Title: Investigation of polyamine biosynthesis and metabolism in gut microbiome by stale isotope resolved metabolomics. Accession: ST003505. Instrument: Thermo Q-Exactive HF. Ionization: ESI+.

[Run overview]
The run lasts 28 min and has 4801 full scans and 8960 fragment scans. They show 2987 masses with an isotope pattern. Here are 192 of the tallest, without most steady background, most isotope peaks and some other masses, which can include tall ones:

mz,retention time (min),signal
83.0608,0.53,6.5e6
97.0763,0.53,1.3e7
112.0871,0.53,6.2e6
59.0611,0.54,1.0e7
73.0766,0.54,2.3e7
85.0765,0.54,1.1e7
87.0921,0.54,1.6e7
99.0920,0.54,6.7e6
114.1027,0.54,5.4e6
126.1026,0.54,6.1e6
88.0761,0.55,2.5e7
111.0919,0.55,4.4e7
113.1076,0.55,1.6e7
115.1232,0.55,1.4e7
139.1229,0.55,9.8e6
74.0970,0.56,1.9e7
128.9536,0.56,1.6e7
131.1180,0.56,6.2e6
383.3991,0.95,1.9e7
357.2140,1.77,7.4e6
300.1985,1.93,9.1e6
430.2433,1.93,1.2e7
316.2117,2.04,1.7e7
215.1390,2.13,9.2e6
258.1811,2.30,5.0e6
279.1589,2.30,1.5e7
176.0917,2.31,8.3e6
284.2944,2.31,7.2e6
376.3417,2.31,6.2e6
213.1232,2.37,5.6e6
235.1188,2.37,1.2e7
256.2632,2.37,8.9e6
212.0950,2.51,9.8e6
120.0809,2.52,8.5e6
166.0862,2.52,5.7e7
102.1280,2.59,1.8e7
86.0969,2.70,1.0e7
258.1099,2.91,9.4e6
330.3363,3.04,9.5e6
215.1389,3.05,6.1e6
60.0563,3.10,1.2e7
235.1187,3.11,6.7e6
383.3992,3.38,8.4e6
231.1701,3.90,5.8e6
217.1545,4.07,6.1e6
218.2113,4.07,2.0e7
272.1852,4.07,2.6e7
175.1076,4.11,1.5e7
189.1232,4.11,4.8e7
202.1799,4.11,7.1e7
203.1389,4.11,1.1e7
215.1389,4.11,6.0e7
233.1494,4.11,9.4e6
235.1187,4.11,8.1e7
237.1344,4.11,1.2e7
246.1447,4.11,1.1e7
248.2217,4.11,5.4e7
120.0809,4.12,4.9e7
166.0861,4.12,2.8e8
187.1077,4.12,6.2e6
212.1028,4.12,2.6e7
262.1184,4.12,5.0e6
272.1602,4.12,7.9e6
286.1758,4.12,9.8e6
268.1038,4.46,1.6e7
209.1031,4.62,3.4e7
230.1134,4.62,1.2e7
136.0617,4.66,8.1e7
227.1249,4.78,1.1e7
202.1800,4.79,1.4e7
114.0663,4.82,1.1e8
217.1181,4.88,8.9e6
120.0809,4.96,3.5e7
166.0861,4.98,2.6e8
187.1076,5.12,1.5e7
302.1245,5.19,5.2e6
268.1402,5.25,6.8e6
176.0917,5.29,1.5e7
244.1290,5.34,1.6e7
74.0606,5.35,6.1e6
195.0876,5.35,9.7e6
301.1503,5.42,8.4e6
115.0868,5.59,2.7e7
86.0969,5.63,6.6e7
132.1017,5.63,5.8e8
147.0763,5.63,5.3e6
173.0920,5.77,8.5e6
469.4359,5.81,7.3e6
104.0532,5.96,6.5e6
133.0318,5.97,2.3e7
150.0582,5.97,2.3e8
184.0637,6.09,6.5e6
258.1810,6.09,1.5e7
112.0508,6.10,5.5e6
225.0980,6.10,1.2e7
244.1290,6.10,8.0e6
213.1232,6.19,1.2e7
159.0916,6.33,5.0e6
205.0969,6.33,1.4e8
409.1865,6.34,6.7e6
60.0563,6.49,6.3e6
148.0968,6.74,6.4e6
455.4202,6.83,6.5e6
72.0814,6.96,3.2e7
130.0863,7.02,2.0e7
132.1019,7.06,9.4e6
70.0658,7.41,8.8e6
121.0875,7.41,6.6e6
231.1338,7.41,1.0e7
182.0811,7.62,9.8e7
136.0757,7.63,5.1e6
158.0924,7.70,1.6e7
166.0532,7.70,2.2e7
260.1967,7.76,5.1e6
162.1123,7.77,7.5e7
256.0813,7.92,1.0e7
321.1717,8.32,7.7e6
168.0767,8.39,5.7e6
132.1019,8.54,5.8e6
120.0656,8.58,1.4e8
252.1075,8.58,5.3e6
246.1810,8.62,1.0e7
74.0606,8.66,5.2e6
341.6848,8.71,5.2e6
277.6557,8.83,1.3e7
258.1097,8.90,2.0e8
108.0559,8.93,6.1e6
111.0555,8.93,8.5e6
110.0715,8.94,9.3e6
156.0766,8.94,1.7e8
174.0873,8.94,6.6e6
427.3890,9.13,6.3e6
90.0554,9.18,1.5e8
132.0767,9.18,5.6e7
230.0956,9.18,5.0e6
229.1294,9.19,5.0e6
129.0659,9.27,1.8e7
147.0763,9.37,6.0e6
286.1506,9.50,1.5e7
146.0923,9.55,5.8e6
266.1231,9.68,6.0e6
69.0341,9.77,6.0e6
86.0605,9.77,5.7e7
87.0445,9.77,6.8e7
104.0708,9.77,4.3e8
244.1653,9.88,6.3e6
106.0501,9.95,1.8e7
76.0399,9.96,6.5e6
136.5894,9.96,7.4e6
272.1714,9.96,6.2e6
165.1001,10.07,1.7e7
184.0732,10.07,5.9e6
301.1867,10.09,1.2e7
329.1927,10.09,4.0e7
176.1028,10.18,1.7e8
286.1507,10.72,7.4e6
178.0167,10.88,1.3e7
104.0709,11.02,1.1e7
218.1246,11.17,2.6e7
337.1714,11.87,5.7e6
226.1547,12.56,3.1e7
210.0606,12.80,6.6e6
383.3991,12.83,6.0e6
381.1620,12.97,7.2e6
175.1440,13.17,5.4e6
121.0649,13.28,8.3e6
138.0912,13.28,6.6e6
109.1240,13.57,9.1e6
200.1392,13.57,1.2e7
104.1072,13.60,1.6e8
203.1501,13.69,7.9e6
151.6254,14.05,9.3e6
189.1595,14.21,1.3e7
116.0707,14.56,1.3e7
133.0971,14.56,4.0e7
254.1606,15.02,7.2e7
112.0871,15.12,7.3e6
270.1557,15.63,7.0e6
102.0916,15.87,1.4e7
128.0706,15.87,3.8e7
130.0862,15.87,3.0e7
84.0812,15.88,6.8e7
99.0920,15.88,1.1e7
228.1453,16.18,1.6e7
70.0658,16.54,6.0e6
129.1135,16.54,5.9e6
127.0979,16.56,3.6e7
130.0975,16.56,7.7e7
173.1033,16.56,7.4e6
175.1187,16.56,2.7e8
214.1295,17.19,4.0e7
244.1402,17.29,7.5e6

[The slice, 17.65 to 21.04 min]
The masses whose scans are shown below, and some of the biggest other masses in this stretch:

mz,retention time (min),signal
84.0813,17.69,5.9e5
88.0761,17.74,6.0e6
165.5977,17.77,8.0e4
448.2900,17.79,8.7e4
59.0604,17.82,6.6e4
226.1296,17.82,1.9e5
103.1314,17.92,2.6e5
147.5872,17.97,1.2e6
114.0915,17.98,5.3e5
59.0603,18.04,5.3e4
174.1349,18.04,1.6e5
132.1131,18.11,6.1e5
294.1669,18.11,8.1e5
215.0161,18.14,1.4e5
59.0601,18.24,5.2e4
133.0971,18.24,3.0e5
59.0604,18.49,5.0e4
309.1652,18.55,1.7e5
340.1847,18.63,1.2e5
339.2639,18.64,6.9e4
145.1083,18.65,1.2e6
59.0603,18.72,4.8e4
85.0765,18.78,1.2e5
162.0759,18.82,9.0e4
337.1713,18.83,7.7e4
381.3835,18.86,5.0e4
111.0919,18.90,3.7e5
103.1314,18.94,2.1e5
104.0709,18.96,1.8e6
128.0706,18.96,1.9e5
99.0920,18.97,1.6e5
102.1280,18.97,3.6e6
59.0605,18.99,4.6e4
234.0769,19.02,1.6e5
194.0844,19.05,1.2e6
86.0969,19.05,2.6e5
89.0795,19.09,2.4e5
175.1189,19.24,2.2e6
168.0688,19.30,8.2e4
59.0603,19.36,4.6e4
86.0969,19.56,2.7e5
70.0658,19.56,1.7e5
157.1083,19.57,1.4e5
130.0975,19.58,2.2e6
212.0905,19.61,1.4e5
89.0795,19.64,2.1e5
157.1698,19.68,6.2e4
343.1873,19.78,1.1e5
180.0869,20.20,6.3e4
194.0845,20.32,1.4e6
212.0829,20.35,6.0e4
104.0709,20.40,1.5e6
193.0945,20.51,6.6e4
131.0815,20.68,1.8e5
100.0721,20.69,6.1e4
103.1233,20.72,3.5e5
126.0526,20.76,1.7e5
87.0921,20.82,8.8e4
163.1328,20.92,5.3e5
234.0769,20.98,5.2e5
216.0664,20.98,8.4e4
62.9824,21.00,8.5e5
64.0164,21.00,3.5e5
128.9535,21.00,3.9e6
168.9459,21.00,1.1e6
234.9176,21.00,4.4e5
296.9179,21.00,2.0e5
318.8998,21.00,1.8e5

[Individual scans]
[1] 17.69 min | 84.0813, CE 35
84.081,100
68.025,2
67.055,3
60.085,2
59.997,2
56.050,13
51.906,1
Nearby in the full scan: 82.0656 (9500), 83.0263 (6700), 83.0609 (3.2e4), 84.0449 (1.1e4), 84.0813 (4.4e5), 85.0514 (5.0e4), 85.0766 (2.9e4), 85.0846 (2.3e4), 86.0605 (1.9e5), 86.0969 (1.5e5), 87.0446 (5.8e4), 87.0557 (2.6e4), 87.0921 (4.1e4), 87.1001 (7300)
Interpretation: Precursor loses NH3 to 67.055, C2H4 to 56.050. By mass alone: 67.055 C5H7+.

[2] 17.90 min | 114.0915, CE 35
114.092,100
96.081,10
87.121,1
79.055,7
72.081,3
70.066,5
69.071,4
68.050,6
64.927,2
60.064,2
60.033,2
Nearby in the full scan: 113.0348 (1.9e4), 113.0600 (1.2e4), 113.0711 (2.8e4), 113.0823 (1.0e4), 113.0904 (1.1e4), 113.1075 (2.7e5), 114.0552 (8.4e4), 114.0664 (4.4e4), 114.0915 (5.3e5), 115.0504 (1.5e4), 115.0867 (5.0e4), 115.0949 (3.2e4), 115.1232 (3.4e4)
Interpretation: Ion C6H12NO+, likely [M+H]+ of C6H11NO; structure open.
Fragment ions: m/z 114.092 C6H12NO+ precursor; m/z 96.081 C6H10N+; m/z 79.055 C6H7+; m/z 72.081 C4H10N+; m/z 70.066 C4H8N+; m/z 69.071 C5H9+; m/z 68.050 C4H6N+
Candidates for C6H13NO2 [M+H-H2O]+, with the chance of each: Aminocaproic acid, NCCCCCC(=O)O: 0.08; Leucine, CC(C)CC(N)C(=O)O: 0.03; not listed: 0.89

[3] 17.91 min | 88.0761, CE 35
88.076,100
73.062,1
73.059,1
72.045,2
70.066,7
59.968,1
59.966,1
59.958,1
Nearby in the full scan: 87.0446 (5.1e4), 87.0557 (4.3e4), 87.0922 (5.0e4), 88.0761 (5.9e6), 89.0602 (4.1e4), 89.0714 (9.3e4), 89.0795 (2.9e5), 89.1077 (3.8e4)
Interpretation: Ion C4H10NO+, likely [M+H]+ of C4H9NO; structure open.
Fragment ions: m/z 88.076 C4H10NO+ precursor; m/z 72.045 C3H6NO+; m/z 70.066 C4H8N+
Candidates for C4H9NO [M+H]+, with the chance of each: 2-(1-Aziridinyl)ethanol, OCCN1CC1: 0.07; 2-(methylamino)prop-2-en-1-ol, C=C(CO)NC: 0.04; not listed: 0.89

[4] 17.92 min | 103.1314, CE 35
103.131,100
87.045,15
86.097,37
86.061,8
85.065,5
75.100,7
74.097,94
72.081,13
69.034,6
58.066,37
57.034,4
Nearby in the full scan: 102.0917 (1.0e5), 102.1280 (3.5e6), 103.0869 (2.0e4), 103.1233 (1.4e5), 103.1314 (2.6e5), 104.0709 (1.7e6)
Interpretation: No annotation.

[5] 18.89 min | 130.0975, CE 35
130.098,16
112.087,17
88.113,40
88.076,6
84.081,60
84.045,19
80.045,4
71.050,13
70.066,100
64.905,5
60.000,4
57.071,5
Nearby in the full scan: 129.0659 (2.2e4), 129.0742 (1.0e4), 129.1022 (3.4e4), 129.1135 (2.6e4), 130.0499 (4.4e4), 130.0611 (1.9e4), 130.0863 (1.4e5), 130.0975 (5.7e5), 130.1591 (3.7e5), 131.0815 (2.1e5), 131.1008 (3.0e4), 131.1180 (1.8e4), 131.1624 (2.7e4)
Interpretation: Ion formula C5H12N3O+; adduct and structure open. A better scan would help confirm this. The spectrum may be mixed.
Fragment ions: m/z 130.098 C5H12N3O+ precursor; m/z 112.087 C5H10N3+; m/z 88.076 C4H10NO+; m/z 84.045 C4H6NO+; m/z 71.050 C4H7O+; m/z 70.066 C4H8N+; m/z 57.071 C4H9+
Candidates for C5H11N3O [M+H]+, with the chance of each: 4-guanidinobutanal, N=C(N)NCCCC=O: 0.17; 2-hydroxypyrrolidine-1-carboximidamide, N=C(N)N1CCCC1O: 0.04; not listed: 0.79

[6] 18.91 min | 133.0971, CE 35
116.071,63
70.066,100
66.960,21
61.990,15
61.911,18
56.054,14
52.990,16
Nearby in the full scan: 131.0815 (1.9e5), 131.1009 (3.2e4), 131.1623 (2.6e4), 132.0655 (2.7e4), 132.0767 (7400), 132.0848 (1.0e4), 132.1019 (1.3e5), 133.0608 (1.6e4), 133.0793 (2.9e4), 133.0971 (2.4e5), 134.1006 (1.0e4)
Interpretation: [M+H]+ of C5H12N2O2, probably Ornithine, NCCCC(N)C(=O)O. Class: Carboxylic acids and derivatives. A better scan would help confirm this.
Fragment ions: m/z 116.071 C5H10NO2+; m/z 70.066 C4H8N+
Candidates for C5H12N2O2 [M+H]+, with the chance of each: Ornithine, NCCCC(N)C(=O)O: 0.77; not listed: 0.23

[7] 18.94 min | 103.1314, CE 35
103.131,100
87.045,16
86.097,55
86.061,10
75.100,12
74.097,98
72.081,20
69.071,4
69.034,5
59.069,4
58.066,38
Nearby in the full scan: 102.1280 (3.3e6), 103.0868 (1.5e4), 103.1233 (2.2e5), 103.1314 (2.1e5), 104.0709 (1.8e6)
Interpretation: No annotation. The spectrum may be mixed.

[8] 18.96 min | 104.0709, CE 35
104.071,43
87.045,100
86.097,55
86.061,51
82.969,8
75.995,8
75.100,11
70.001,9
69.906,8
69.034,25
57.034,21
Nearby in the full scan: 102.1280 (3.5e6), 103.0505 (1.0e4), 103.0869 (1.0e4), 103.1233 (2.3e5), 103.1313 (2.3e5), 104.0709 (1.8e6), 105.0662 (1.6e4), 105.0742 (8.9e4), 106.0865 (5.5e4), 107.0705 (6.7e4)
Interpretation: [M+H]+ of C4H9NO2, probably gamma-Aminobutyric acid, NCCCC(=O)O. Class: Carboxylic acids and derivatives.
Fragment ions: m/z 104.071 C4H10NO2+ precursor; m/z 87.045 C4H7O2+; m/z 86.061 C4H8NO+; m/z 69.034 C4H5O+; m/z 57.034 C3H5O+
Candidates for C4H9NO2 [M+H]+, with the chance of each: gamma-Aminobutyric acid, NCCCC(=O)O: 0.80; not listed: 0.20

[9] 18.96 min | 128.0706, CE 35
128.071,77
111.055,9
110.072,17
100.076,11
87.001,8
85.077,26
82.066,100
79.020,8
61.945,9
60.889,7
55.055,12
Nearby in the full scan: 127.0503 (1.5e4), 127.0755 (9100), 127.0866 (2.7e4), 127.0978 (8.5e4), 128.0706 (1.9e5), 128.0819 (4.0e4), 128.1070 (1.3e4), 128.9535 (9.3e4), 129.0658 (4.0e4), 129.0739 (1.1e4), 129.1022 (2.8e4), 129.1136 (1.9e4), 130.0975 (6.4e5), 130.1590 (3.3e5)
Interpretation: Ion C6H10NO2+, likely [M+H]+ of C6H9NO2; structure open.
Fragment ions: m/z 128.071 C6H10NO2+ precursor; m/z 100.076 C5H10NO+; m/z 82.066 C5H8N+; m/z 55.055 C4H7+
Candidates for C6H9NO2 [M+H]+, with the chance of each: 2,3,4,5-tetrahydropyridine-2-carboxylic acid, O=C(O)C1CCCC=N1: 0.35; 4-Methylene-proline, C=C1CNC(C(=O)O)C1: 0.11; not listed: 0.54

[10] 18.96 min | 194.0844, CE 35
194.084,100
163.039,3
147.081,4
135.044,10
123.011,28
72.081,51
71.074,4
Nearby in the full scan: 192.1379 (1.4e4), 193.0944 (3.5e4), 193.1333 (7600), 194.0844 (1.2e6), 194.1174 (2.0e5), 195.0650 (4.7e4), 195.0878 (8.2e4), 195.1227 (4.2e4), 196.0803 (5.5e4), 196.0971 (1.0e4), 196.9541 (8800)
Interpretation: [M+H-H2O]+ of C7H17NO4S; a weak lead is 3-[2-hydroxypropyl(methyl)amino]propane-1-sulfonic acid, CC(O)CN(C)CCCS(=O)(=O)O or something close to it.
Fragment ions: m/z 194.084 C7H16NO3S+ precursor; m/z 123.011 C3H7O3S+; m/z 72.081 C4H10N+
Candidates for C7H17NO4S [M+H-H2O]+, with the chance of each: 3-[2-hydroxypropyl(methyl)amino]propane-1-sulfonic acid, CC(O)CN(C)CCCS(=O)(=O)O: 0.27; C[N+](C)(CCO)CCCS(=O)(=O)[O-]: 0.03; not listed: 0.70

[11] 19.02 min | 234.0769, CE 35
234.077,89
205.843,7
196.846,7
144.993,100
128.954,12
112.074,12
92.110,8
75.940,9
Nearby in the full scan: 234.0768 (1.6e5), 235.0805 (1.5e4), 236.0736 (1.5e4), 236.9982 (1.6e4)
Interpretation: Ion C7H17NNaO4S+, likely [M+Na]+ of C7H17NO4S; structure open. Class: Organic sulfonic acids and derivatives.
Fragment ions: m/z 234.077 C7H17NNaO4S+ precursor; m/z 144.993 C3H6NaO3S+; m/z 112.074 C4H11NNaO+
Candidates for C7H17NO4S [M+Na]+, with the chance of each: C[N+](C)(CCO)CCCS(=O)(=O)[O-]: 0.54; not listed: 0.46

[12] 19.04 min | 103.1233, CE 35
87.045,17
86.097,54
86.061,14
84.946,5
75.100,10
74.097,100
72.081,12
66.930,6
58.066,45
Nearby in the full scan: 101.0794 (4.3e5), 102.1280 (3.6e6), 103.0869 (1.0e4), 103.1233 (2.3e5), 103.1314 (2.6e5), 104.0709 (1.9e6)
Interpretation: Ion C5H15N2+, likely [M+H]+ of C5H14N2; structure open. Class: Organonitrogen compounds.
Fragment ions: m/z 86.097 C5H12N+; m/z 74.097 C4H12N+; m/z 72.081 C4H10N+; m/z 58.066 C3H8N+
Candidates for C5H14N2 [M+H]+, with the chance of each: Dimethylaminopropylamine, CN(C)CCCN: 0.18; N',N'-diethylmethanediamine, CCN(CC)CN: 0.07; not listed: 0.75

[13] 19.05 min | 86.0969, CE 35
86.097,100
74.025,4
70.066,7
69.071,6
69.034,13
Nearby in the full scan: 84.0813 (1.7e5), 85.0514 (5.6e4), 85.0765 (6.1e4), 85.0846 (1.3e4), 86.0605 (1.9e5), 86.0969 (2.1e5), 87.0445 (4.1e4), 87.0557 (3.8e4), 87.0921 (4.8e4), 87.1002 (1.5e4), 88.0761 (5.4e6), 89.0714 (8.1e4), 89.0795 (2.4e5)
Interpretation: Ion formula probably C5H12N+.

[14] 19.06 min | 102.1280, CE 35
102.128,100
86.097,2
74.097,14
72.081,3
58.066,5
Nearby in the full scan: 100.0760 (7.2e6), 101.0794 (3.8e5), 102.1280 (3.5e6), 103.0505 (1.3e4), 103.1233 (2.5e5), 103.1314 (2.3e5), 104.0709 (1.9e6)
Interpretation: Ion C6H16N+, likely [M+H]+ of C6H15N; structure open. Class: Organonitrogen compounds.
Fragment ions: m/z 102.128 C6H16N+ precursor; m/z 86.097 C5H12N+; m/z 74.097 C4H12N+; m/z 72.081 C4H10N+; m/z 58.066 C3H8N+
Candidates for C6H15N [M+H]+, with the chance of each: Triethylamine, CCN(CC)CC: 0.45; not listed: 0.55

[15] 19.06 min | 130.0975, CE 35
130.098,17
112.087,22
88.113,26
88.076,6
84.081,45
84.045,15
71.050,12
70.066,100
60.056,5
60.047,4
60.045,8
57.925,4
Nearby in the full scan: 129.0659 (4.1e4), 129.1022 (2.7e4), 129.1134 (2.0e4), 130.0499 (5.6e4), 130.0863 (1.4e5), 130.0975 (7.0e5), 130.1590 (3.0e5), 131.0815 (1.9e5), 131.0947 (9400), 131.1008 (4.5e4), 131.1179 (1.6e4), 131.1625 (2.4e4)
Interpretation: Ion formula C5H12N3O+; adduct and structure open. May be an in-source fragment.
Fragment ions: m/z 130.098 C5H12N3O+ precursor; m/z 112.087 C5H10N3+; m/z 88.076 C4H10NO+; m/z 84.045 C4H6NO+; m/z 71.050 C4H7O+; m/z 70.066 C4H8N+; m/z 60.045 C2H6NO+

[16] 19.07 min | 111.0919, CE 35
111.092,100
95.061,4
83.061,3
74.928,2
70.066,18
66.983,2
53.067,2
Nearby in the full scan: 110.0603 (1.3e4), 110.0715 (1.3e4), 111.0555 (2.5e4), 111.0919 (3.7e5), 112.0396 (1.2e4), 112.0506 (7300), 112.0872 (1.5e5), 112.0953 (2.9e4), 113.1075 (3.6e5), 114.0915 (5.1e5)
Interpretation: Ion formula C6H11N2+; adduct and structure open.
Fragment ions: m/z 111.092 C6H11N2+ precursor; m/z 95.061 C5H7N2+; m/z 83.061 C4H7N2+; m/z 70.066 C4H8N+

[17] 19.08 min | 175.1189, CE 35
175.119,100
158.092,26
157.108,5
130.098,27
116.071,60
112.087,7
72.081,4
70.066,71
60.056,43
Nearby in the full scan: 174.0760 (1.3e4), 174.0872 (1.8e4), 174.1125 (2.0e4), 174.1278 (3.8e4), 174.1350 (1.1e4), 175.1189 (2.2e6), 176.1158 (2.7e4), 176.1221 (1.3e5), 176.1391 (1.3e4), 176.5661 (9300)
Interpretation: Neutral formula C6H14N4O2 ([M+H]+); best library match Arginine, SMILES C(CCC(N)C(=O)O)NC(=N)N. Class: Organic acids and derivatives / Carboxylic acids and derivatives.
Fragment ions: m/z 175.119 C6H15N4O2+ precursor; m/z 158.092 C6H12N3O2+; m/z 157.108 C6H13N4O+; m/z 130.098 C5H12N3O+; m/z 116.071 C5H10NO2+; m/z 112.087 C5H10N3+; m/z 72.081 C4H10N+; m/z 70.066 C4H8N+

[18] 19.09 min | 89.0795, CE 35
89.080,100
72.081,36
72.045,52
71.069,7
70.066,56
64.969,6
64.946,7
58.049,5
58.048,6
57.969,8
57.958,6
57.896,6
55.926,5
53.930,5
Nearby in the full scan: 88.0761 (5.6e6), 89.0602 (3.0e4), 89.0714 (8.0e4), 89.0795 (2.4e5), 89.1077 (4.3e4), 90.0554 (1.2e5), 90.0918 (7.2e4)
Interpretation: Unknown.

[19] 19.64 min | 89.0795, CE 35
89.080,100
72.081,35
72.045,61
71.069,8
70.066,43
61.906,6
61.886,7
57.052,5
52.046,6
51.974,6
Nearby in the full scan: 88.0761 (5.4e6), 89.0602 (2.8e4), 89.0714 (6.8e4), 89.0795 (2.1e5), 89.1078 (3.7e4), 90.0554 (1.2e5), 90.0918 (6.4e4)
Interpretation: Unknown.

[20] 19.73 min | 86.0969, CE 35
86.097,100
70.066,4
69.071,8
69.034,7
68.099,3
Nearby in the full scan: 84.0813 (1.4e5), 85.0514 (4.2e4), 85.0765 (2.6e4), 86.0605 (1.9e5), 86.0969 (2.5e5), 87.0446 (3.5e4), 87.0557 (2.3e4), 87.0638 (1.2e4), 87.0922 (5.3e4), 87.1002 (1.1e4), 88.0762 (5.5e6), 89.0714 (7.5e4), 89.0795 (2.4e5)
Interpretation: Ion formula probably C5H12N+.
Fragment ions: m/z 86.097 C5H12N+ precursor; m/z 70.066 C4H8N+; m/z 69.071 C5H9+
Candidates, with the chance of each: Piperidine, C1CCNCC1 as [M+H]+: 0.08; methyl-methylidene-propan-2-ylazanium, C=[N+](C)C(C)C as [M]+: 0.08; 2-methylbutan-1-imine, CCC(C)C=N as [M+H]+: 0.03; not listed: 0.81

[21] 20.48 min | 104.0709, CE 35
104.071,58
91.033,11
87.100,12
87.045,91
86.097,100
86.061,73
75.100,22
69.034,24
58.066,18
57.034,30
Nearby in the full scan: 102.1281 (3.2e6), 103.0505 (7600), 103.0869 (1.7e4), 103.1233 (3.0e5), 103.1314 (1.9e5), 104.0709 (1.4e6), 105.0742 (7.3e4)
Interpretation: [M+H]+ of C4H9NO2, probably gamma-Aminobutyric acid, NCCCC(=O)O. Class: Carboxylic acids and derivatives.
Fragment ions: m/z 104.071 C4H10NO2+ precursor; m/z 87.045 C4H7O2+; m/z 86.061 C4H8NO+; m/z 69.034 C4H5O+; m/z 58.066 C3H8N+; m/z 57.034 C3H5O+
Candidates for C4H9NO2 [M+H]+, with the chance of each: gamma-Aminobutyric acid, NCCCC(=O)O: 0.81; not listed: 0.19

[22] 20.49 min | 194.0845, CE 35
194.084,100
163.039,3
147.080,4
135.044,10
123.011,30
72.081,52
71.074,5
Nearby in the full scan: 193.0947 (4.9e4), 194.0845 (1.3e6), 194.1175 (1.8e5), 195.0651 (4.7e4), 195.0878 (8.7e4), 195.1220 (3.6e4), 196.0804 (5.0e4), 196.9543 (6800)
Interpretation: [M+H-H2O]+ of C7H17NO4S; a weak lead is 3-[2-hydroxypropyl(methyl)amino]propane-1-sulfonic acid, CC(O)CN(C)CCCS(=O)(=O)O or something close to it.
Fragment ions: m/z 194.084 C7H16NO3S+ precursor; m/z 123.011 C3H7O3S+; m/z 72.081 C4H10N+
Candidates for C7H17NO4S [M+H-H2O]+, with the chance of each: 3-[2-hydroxypropyl(methyl)amino]propane-1-sulfonic acid, CC(O)CN(C)CCCS(=O)(=O)O: 0.27; C[N+](C)(CCO)CCCS(=O)(=O)[O-]: 0.03; not listed: 0.70

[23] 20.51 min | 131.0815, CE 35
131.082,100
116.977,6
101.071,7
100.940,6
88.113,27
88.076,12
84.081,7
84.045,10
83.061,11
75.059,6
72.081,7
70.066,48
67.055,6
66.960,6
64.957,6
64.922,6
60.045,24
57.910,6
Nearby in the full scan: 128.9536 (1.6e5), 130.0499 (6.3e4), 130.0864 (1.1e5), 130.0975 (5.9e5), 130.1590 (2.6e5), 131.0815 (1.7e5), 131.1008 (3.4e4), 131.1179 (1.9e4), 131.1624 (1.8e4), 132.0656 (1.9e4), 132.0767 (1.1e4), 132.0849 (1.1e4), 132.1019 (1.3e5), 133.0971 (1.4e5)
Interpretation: Ion formula probably C5H11N2O2+.
Fragment ions: m/z 131.082 C5H11N2O2+ precursor; m/z 101.071 C4H9N2O+; m/z 88.076 C4H10NO+; m/z 84.045 C4H6NO+; m/z 83.061 C4H7N2+; m/z 72.081 C4H10N+; m/z 70.066 C4H8N+; m/z 60.045 C2H6NO+
Candidates for C5H10N2O2 [M+H]+, with the chance of each: 1-(hydroxymethyl)-1-prop-2-enylurea, C=CCN(CO)C(N)=O: 0.13; 3-hydroxy-2,5-dimethylimidazolidin-4-one, CC1NC(C)N(O)C1=O: 0.05; 4-hydroxybut-1-enylurea, NC(=O)NC=CCCO: 0.03; not listed: 0.79

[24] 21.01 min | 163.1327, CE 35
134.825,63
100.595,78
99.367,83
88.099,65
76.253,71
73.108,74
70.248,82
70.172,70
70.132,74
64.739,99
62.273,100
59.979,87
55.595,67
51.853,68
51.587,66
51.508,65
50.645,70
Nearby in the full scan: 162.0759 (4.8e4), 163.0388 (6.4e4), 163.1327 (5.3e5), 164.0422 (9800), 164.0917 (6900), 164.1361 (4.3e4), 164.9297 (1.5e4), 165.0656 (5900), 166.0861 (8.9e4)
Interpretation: Ion formula probably C8H19O3+. Much of the strong signal is not assigned to this ion.

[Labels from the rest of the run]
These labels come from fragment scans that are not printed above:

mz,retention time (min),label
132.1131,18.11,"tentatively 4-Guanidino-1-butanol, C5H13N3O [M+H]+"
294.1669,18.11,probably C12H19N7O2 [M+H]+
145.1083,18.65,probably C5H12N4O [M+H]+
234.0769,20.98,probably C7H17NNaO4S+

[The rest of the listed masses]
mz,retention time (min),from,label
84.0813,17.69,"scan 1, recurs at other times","not assigned (perhaps background, or a peak's tail)"
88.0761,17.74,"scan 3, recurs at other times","probably C4H9NO [M+H]+ (perhaps background, or a peak's tail)"
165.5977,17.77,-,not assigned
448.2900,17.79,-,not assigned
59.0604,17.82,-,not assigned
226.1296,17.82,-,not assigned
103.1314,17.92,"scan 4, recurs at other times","not assigned (perhaps background, or a peak's tail)"
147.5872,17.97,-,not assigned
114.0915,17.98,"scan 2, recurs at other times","probably C6H11NO [M+H]+ (perhaps background, or a peak's tail)"
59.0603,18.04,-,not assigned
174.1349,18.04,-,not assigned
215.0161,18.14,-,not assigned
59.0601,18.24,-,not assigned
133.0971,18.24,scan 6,"likely Ornithine, C5H12N2O2 [M+H]+"
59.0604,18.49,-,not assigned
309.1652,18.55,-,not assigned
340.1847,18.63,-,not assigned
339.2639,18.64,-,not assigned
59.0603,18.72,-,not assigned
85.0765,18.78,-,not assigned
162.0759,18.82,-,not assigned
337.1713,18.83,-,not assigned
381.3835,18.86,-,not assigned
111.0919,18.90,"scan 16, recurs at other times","C6H11N2+ (perhaps background, or a peak's tail)"
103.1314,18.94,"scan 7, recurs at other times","not assigned (perhaps background, or a peak's tail)"
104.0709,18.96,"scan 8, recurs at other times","likely gamma-Aminobutyric acid, C4H9NO2 [M+H]+ (perhaps background, or a peak's tail)"
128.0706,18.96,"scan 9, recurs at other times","probably C6H9NO2 [M+H]+ (perhaps background, or a peak's tail)"
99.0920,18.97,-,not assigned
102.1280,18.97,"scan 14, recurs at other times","probably C6H15N [M+H]+ (perhaps background, or a peak's tail)"
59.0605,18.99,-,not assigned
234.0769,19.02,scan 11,probably C7H17NO4S [M+Na]+
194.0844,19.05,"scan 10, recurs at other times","tentatively 3-[2-hydroxypropyl(methyl)amino]propane-1-sulfonic acid or an isomer, C7H17NO4S [M+H-H2O]+, usually a lab contaminant (perhaps background, or a peak's tail)"
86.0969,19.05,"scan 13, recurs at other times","tentatively C5H12N+ (perhaps background, or a peak's tail)"
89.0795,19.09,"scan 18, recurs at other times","not assigned (perhaps background, or a peak's tail)"
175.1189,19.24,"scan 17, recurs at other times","putatively Arginine, C6H14N4O2 [M+H]+ (perhaps background, or a peak's tail)"
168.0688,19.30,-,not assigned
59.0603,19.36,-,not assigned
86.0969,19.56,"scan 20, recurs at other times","tentatively C5H12N+ (perhaps background, or a peak's tail)"
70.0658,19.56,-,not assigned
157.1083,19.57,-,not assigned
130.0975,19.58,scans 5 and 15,probably C5H12N3O+ (the spectrum may be mixed)
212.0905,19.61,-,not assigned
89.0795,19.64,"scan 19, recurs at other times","not assigned (perhaps background, or a peak's tail)"
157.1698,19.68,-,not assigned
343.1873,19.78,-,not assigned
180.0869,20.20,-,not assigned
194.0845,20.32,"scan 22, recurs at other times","tentatively 3-[2-hydroxypropyl(methyl)amino]propane-1-sulfonic acid or an isomer, C7H17NO4S [M+H-H2O]+, usually a lab contaminant (perhaps background, or a peak's tail)"
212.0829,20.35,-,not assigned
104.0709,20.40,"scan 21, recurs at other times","likely gamma-Aminobutyric acid, C4H9NO2 [M+H]+ (perhaps background, or a peak's tail)"
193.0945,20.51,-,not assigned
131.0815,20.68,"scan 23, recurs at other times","tentatively C5H11N2O2+ (perhaps background, or a peak's tail)"
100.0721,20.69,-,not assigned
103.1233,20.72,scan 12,probably C5H14N2 [M+H]+
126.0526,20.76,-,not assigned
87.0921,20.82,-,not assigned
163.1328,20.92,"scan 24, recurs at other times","tentatively C8H19O3+ (the spectrum may be mixed) (perhaps background, or a peak's tail)"
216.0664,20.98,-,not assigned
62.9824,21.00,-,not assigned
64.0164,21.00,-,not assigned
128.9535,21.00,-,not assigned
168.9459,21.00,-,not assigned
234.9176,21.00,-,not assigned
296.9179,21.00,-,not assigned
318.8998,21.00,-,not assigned